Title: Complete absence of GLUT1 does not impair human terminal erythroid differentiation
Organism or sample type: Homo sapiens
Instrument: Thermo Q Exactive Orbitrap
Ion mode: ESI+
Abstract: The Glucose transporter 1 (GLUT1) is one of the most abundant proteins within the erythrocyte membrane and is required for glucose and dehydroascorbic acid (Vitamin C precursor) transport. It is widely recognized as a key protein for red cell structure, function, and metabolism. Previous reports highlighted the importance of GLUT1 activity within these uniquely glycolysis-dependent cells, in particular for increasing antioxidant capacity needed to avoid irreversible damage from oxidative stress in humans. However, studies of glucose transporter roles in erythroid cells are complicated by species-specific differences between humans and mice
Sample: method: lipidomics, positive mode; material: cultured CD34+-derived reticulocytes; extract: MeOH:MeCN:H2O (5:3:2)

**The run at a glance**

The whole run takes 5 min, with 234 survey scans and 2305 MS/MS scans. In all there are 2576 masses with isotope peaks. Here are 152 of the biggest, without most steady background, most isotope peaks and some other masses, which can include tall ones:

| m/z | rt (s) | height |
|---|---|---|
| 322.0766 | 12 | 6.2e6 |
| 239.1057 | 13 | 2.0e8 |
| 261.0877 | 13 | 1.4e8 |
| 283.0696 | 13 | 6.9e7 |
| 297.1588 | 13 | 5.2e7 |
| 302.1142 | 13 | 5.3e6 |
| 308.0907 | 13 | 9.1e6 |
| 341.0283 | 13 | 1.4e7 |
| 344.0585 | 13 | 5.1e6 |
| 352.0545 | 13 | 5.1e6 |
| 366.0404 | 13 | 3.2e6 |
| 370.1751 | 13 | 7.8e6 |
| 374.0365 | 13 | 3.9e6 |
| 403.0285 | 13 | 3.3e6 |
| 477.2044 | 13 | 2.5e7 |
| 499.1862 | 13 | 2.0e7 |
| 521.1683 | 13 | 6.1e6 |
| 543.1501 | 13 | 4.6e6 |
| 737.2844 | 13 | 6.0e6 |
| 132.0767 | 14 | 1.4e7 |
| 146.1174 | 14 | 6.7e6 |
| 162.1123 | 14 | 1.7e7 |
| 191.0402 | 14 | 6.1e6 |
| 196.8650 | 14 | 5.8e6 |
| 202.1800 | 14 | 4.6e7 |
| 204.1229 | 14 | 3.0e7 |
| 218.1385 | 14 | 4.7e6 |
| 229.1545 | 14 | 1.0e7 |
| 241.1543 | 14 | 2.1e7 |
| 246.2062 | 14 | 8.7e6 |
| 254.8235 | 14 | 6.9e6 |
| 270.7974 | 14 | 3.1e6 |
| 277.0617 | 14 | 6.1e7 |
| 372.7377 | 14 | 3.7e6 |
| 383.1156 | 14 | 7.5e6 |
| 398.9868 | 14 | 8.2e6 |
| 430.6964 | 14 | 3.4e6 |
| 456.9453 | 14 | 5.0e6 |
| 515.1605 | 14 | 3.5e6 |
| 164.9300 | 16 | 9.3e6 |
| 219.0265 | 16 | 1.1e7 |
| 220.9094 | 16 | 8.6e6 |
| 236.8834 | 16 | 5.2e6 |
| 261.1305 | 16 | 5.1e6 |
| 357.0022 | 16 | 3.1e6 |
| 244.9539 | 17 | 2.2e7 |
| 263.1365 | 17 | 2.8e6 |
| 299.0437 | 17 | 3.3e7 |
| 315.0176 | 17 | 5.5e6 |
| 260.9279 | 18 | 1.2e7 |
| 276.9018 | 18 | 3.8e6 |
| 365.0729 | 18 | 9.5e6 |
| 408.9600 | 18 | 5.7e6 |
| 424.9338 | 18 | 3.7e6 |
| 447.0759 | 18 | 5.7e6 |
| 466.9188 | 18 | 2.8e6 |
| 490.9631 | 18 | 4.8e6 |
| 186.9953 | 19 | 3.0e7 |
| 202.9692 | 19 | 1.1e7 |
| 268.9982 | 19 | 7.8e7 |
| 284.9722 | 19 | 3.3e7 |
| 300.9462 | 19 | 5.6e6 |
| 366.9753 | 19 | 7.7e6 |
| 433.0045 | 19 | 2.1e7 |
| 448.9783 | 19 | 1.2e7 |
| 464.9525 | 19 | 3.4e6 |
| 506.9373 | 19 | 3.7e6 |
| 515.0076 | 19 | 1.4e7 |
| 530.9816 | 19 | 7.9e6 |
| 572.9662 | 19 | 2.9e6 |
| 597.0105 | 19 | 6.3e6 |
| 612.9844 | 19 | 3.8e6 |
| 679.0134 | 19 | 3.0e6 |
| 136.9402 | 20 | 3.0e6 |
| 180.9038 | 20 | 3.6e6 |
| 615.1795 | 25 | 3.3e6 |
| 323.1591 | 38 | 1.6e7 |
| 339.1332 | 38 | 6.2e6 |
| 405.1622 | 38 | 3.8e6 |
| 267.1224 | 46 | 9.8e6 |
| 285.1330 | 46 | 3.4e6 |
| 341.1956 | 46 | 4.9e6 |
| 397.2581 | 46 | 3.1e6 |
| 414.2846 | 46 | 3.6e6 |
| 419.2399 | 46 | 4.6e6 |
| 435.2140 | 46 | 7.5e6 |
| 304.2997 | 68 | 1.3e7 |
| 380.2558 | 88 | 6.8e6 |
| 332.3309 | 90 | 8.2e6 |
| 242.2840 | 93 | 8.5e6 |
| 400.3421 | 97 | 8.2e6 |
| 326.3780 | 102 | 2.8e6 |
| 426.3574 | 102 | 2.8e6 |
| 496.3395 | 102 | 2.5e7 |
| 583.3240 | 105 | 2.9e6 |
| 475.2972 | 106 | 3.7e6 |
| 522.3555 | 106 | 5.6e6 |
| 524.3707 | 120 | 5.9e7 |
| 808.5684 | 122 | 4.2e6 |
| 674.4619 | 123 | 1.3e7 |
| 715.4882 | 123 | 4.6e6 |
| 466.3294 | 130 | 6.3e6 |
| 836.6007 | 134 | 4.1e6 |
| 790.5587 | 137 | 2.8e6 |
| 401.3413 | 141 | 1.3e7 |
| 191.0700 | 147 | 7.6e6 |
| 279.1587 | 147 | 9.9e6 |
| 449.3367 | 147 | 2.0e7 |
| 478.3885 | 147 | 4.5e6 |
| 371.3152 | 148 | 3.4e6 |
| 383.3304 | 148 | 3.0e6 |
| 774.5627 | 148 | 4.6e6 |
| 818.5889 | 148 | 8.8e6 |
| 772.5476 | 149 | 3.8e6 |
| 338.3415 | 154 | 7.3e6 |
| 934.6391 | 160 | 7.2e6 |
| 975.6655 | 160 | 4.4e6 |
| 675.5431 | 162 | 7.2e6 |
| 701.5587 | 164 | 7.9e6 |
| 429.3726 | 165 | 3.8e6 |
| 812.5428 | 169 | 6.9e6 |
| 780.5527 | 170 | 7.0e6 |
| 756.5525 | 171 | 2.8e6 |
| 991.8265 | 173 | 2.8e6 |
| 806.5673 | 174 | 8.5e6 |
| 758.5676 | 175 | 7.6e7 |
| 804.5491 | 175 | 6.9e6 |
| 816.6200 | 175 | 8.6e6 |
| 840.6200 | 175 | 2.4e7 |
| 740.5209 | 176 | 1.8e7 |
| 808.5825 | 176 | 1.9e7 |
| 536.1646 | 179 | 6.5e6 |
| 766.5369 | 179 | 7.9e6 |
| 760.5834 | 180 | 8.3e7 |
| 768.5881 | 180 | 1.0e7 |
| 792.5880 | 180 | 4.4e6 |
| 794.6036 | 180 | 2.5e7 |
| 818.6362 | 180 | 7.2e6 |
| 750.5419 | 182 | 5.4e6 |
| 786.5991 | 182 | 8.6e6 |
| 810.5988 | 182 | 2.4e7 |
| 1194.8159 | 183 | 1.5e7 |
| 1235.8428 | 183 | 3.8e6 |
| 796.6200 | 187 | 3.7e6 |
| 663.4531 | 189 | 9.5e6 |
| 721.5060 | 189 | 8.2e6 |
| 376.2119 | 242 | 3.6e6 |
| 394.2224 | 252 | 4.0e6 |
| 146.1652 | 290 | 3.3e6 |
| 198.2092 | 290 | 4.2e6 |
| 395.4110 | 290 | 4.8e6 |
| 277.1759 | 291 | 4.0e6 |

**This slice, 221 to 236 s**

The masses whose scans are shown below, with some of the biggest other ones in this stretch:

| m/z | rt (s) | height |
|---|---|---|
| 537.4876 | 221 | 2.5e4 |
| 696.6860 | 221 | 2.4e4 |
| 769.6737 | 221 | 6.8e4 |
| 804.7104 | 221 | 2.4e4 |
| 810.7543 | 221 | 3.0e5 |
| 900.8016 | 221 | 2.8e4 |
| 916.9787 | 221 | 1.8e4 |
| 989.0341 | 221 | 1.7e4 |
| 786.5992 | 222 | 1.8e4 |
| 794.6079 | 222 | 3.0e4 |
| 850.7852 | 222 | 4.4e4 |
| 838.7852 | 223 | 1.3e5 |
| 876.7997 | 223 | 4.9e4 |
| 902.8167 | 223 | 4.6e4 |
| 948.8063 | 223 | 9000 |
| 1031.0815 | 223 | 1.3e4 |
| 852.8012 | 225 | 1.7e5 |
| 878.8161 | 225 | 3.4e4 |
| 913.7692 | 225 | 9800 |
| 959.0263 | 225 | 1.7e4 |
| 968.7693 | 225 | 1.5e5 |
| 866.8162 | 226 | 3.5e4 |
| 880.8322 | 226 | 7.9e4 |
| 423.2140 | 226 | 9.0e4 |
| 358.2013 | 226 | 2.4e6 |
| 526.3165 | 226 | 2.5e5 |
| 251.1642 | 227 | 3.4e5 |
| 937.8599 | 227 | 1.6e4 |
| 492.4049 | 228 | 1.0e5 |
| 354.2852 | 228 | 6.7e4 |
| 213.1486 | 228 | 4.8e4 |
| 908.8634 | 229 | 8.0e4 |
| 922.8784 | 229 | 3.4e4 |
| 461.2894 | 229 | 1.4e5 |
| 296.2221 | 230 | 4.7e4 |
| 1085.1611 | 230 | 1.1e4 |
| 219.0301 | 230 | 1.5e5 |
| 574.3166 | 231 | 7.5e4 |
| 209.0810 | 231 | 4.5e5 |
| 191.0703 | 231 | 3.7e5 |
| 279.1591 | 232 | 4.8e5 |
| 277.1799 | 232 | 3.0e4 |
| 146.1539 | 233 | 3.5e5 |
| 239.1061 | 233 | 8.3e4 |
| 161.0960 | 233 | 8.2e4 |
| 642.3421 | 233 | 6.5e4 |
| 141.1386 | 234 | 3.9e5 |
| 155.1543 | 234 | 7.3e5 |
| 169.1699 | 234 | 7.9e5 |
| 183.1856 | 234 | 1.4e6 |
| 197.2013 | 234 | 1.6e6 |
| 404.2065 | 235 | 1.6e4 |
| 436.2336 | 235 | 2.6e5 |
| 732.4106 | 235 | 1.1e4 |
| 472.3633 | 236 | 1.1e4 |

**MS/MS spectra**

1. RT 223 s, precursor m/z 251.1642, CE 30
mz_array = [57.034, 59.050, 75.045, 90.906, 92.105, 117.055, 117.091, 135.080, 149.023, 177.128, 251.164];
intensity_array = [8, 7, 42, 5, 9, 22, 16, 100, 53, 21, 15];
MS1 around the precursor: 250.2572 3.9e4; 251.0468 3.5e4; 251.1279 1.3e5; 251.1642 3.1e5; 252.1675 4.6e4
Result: Ion formula C15H23O3+; adduct and structure open. Possibly formed in the source.
Fragment ions: 57.034 = C3H5O+ loss of C12H18O2 | 59.050 = C3H7O+ loss of C12H16O2 | 75.045 = C3H7O2+ loss of C12H16O | 117.055 = C5H9O3+ loss of C10H14 | 117.091 = C6H13O2+ loss of C9H10O | 135.080 = C9H11O+ loss of C6H12O2 | 177.128 = C12H17O+ loss of C3H6O2 | 251.164 = C15H23O3+ precursor

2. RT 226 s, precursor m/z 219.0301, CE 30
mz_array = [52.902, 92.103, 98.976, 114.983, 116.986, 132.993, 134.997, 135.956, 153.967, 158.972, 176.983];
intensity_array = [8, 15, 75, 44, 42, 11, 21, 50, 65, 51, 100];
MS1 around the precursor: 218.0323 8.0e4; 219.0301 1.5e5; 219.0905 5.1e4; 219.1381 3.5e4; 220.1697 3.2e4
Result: Likely inorganic or metal-containing ion. The spectrum may be mixed.

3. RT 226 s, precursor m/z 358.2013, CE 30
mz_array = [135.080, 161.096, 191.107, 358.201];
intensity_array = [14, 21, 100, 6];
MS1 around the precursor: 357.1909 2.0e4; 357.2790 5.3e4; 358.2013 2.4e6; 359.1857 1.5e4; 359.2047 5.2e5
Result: Putatively Bisphenol A diglycidyl ether (C21H24O4, [M+NH4]+): CC(C)(c1ccc(OCC2CO2)cc1)c1ccc(OCC2CO2)cc1. Compound class: Benzenoids / Benzene and substituted derivatives.
Fragment ions: 135.080 = C9H11O+ | 161.096 = C11H13O+ loss of C10H15NO3 | 191.107 = C12H15O2+ loss of C9H13NO2 | 358.201 = C21H28NO4+ precursor

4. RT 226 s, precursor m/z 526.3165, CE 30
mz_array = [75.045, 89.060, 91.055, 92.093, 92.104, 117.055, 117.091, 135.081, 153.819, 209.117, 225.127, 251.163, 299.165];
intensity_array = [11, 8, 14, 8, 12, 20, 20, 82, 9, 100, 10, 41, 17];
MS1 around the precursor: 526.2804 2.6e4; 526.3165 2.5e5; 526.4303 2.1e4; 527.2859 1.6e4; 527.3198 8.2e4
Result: Likely formula C31H40O6 ([M+NH4]+, ion C31H44NO6+).
Candidates for C31H40O6 [M+NH4]+, with the chance of each: CC(C)OCC(O)COc1ccc(C(C)(C)c2ccc(OCC(O)COCc3ccccc3)cc2)cc1 (in silico) 0.21 | something else 0.79
Fragment ions: 75.045 = C3H7O2+ | 91.055 = C7H7+ | 117.055 = C5H9O3+ | 117.091 = C6H13O2+ | 135.081 = C9H11O+ | 209.117 = C12H17O3+ | 299.165 = C19H23O3+

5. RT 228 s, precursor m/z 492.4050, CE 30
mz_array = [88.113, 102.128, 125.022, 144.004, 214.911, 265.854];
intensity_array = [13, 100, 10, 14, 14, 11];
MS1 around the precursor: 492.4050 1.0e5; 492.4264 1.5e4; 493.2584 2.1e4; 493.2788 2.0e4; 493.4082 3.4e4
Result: Best ion formula, uncertain: C30H54NO4+.
Candidates for C30H50O4 [M+NH4]+, with the chance of each: eichlerianic acid, C=C(C)C1CCC2(C)C(CCC3C(C4(C)CCC(C(C)(C)O)O4)CCC32C)C1(C)CCC(=O)O 0.12 | something else 0.88
Fragment ions: 88.113 = C5H14N+ | 102.128 = C6H16N+

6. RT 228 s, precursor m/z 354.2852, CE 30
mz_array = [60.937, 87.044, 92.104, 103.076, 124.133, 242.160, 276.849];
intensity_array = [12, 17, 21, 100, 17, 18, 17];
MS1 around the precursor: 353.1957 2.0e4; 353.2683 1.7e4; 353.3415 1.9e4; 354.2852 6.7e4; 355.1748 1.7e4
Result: Best ion formula, uncertain: C17H40NO6+. Likely class: Organooxygen compounds. A better scan would help confirm this.
Candidates for C17H36O6 [M+NH4]+, with the chance of each: CCCCCCOCCOCCOCCOCCOCCOC 0.14 | something else 0.86
Fragment ions: 87.044 = C4H7O2+ | 103.076 = C5H11O2+

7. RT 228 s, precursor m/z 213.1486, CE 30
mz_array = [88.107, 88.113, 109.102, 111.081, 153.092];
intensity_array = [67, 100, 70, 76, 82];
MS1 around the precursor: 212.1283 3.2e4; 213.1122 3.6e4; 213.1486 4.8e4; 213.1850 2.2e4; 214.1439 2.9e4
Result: Best ion formula, uncertain: C12H21O3+. The spectrum may be mixed.
Fragment ions: 109.102 = C8H13+ loss of C4H8O3 | 111.081 = C7H11O+ loss of C5H10O2 | 153.092 = C9H13O2+ loss of C3H8O

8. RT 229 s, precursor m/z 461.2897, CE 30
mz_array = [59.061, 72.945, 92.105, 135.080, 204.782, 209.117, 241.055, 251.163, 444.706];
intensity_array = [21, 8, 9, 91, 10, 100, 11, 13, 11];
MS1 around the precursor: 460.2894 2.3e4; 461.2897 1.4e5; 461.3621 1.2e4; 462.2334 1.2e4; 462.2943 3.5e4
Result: Best ion formula, uncertain: C27H41O6+. This ion alone may not settle the call.
Fragment ions: 135.080 = C9H11O+ | 209.117 = C12H17O3+

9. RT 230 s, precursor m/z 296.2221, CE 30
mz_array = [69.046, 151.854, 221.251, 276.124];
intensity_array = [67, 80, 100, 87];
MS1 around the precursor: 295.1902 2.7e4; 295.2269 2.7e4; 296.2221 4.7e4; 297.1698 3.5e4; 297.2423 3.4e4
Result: Best ion formula, uncertain: C17H30NO3+. Much of the strong signal is not assigned to this ion.

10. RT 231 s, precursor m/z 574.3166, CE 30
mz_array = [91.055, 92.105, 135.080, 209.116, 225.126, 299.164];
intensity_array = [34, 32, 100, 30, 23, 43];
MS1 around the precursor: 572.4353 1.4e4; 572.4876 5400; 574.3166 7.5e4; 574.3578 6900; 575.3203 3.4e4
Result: Tentatively CC(C)(c1ccc(OCC(O)COCc2ccccc2)cc1)c1ccc(OCC(O)COCc2ccccc2)cc1 (C35H40O6, [M+NH4]+). A better scan would help confirm this.
Candidates for C35H40O6 [M+NH4]+, with the chance of each: CC(C)(c1ccc(OCC(O)COCc2ccccc2)cc1)c1ccc(OCC(O)COCc2ccccc2)cc1 0.66 | something else 0.34
Fragment ions: 91.055 = C7H7+ | 135.080 = C9H11O+

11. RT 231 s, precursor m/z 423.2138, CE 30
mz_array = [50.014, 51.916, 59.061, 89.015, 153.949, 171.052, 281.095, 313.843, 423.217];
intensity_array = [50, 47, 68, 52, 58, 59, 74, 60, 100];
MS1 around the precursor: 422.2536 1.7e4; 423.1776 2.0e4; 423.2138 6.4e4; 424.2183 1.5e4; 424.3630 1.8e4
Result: Ion formula C24H32NaO5+; adduct and structure open. This ion alone may not settle the call. Much of the strong signal is not assigned to this ion. The spectrum may be mixed.

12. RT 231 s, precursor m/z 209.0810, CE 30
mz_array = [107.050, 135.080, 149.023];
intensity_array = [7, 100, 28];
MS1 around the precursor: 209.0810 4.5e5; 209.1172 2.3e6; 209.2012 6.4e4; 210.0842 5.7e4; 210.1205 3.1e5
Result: Likely formula C11H12O4 ([M+H]+, ion C11H13O4+). The spectrum may be mixed.
Fragment ions: 107.050 = C7H7O+ loss of C4H6O3 | 135.080 = C9H11O+ loss of C2H2O3 | 149.023 = C8H5O3+ loss of C3H8O

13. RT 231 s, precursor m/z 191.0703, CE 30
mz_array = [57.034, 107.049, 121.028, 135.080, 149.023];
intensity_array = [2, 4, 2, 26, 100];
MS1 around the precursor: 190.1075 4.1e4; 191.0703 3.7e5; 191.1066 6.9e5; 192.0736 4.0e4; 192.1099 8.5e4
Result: Ion formula C11H11O3+; adduct and structure open.
Candidates for C11H12O4 [M+H-H2O]+, with the chance of each: 2-propoxycarbonylbenzoic acid, CCCOC(=O)c1ccccc1C(=O)O 0.13 | something else 0.87
Fragment ions: 107.049 = C7H7O+ loss of C4H4O2 | 135.080 = C9H11O+ loss of C2O2 | 149.023 = C8H5O3+ loss of C3H6

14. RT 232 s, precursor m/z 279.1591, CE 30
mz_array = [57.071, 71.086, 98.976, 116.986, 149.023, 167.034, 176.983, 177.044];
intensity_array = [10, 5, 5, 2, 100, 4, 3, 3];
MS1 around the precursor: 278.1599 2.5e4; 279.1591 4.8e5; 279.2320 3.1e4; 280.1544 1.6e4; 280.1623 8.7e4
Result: Tentatively MEHP, CCCCC(CC)COC(=O)c1ccccc1C(=O)O (C16H22O4, [M+H]+). Likely class: Benzene and substituted derivatives.
Candidates for C16H22O4 [M+H]+, with the chance of each: MEHP, CCCCC(CC)COC(=O)c1ccccc1C(=O)O 0.55 | Dibutyl phthalate, CCCCOC(=O)c1ccccc1C(=O)OCCCC 0.08 | Octyl hydrogen phthalate, CCCCCCCCOC(=O)c1ccccc1C(=O)O 0.06 | Diisobutyl phthalate, CC(C)COC(=O)c1ccccc1C(=O)OCC(C)C 0.04 | something else 0.27
Fragment ions: 57.071 = C4H9+ | 71.086 = C5H11+ | 149.023 = C8H5O3+ loss of C8H18O

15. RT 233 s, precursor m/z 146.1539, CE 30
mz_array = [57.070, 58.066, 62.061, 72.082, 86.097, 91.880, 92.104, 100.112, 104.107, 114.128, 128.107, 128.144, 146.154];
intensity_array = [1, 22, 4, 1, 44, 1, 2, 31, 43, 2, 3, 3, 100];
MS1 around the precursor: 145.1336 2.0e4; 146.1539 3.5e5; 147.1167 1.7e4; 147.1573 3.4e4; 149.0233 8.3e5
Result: Likely formula C8H19NO ([M+H]+, ion C8H20NO+). Likely class: Organonitrogen compounds.
Candidates for C8H19NO [M+H]+, with the chance of each: N-ethyl-N-propylpropan-1-amine oxide, CCC[N+]([O-])(CC)CCC 0.31 | CCCC[N+](C)([O-])CCC (in silico) 0.06 | something else 0.63
Fragment ions: 58.066 = C3H8N+ loss of C5H12O | 62.061 = C2H8NO+ loss of C6H12 | 86.097 = C5H12N+ loss of C3H8O | 100.112 = C6H14N+ loss of C2H6O | 104.107 = C5H14NO+ loss of C3H6 | 128.144 = C8H18N+ loss of H2O | 146.154 = C8H20NO+ precursor

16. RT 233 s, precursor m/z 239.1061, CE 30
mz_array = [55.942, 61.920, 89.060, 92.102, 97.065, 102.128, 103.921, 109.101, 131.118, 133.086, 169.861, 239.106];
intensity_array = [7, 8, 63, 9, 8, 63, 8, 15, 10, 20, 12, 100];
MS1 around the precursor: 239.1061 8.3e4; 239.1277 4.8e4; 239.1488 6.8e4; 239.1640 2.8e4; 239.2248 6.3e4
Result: Best ion formula, uncertain: C8H19N2O4S+. The call may need more than this one scan. The spectrum may be mixed.
Candidates for C8H18N2O4S [M+H]+, with the chance of each: 4-(2-Hydroxyethyl)-1-piperazineethanesulfonic acid, O=S(=O)(O)CCN1CCN(CCO)CC1 0.35 | something else 0.65
Fragment ions: 89.060 = C4H9O2+ loss of C4H10N2O2S | 97.065 = C6H9O+ | 102.128 = C6H16N+ loss of C2H3NO4S | 109.101 = C8H13+ | 131.118 = C6H15N2O+ loss of C2H4O3S | 133.086 = C6H13O3+ loss of C2H6N2OS | 239.106 = C8H19N2O4S+ precursor

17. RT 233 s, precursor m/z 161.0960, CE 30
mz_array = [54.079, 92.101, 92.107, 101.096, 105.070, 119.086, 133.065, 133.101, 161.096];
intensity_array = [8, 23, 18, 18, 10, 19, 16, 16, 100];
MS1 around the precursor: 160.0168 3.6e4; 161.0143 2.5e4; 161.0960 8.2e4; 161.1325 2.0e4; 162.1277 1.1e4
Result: Ion formula C11H13O+; adduct and structure open.

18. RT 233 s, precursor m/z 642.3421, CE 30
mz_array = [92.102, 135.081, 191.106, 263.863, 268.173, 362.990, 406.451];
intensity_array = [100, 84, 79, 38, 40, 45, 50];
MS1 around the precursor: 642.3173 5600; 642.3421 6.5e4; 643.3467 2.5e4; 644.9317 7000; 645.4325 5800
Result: Best ion formula, uncertain: C39H48NO7+. Much of the strong signal is not assigned to this ion.

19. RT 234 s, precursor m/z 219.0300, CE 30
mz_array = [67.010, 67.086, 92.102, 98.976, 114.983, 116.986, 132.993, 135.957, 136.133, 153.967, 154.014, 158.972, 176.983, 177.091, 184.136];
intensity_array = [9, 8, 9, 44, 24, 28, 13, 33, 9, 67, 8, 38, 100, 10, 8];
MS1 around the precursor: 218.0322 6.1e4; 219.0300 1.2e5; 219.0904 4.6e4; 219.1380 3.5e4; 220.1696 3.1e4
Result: Likely inorganic or metal-containing ion. The spectrum may be mixed.

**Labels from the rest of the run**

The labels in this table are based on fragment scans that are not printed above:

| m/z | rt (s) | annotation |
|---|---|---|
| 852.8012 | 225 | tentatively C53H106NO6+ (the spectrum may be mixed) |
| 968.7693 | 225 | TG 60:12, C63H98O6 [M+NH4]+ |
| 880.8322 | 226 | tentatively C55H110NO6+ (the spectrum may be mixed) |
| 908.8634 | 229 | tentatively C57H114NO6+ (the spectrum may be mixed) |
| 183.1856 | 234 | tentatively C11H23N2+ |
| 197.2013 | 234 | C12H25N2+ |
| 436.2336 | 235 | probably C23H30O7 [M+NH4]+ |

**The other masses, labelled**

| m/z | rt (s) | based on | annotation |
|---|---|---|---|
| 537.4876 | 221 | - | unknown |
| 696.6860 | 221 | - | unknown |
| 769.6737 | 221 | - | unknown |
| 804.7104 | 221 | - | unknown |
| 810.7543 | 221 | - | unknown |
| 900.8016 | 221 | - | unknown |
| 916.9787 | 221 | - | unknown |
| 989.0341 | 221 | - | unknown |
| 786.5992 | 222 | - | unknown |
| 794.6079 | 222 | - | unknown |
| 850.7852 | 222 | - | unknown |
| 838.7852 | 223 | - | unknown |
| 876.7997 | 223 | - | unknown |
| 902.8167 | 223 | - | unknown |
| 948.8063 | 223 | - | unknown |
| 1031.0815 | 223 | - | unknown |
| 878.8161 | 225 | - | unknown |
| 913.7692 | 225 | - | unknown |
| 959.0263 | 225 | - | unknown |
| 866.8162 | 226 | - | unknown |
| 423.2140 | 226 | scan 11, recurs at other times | probably C24H32NaO5+ (the spectrum may be mixed) (perhaps background, or a peak's tail) |
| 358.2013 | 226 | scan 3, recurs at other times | putatively Bisphenol A diglycidyl ether, C21H24O4 [M+NH4]+, usually a lab contaminant (perhaps background, or a peak's tail) |
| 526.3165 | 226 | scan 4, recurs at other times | probably C31H40O6 [M+NH4]+ (perhaps background, or a peak's tail) |
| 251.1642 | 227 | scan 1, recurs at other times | C15H23O3+ (perhaps background, or a peak's tail) |
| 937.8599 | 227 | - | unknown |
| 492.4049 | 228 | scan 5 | tentatively C30H54NO4+ |
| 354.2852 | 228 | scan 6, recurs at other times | tentatively C17H40NO6+ (perhaps background, or a peak's tail) |
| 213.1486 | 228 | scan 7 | tentatively C12H21O3+ (the spectrum may be mixed) |
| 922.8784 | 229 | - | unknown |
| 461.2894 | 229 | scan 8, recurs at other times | tentatively C27H41O6+ (perhaps background, or a peak's tail) |
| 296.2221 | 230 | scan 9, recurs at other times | tentatively C17H30NO3+ (the spectrum may be mixed) (perhaps background, or a peak's tail) |
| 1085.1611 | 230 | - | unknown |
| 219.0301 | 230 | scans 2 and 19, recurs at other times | probably an inorganic or metal-containing ion (perhaps background, or a peak's tail) |
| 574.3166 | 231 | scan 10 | tentatively CC(C)(c1ccc(OCC(O)COCc2ccccc2)cc1)c1ccc(OCC(O)COCc2ccccc2)cc1, C35H40O6 [M+NH4]+ |
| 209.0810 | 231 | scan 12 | probably C11H12O4 [M+H]+ (the spectrum may be mixed) |
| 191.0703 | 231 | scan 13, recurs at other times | C11H11O3+ (perhaps background, or a peak's tail) |
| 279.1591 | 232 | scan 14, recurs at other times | tentatively MEHP, C16H22O4 [M+H]+, usually a lab contaminant (perhaps background, or a peak's tail) |
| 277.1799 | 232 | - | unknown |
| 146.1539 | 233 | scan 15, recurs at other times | probably C8H19NO [M+H]+ (perhaps background, or a peak's tail) |
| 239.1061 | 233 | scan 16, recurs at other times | tentatively C8H19N2O4S+ (the spectrum may be mixed) (perhaps background, or a peak's tail) |
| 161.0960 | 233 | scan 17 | probably C11H13O+ |
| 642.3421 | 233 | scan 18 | tentatively C39H48NO7+ (the spectrum may be mixed) |
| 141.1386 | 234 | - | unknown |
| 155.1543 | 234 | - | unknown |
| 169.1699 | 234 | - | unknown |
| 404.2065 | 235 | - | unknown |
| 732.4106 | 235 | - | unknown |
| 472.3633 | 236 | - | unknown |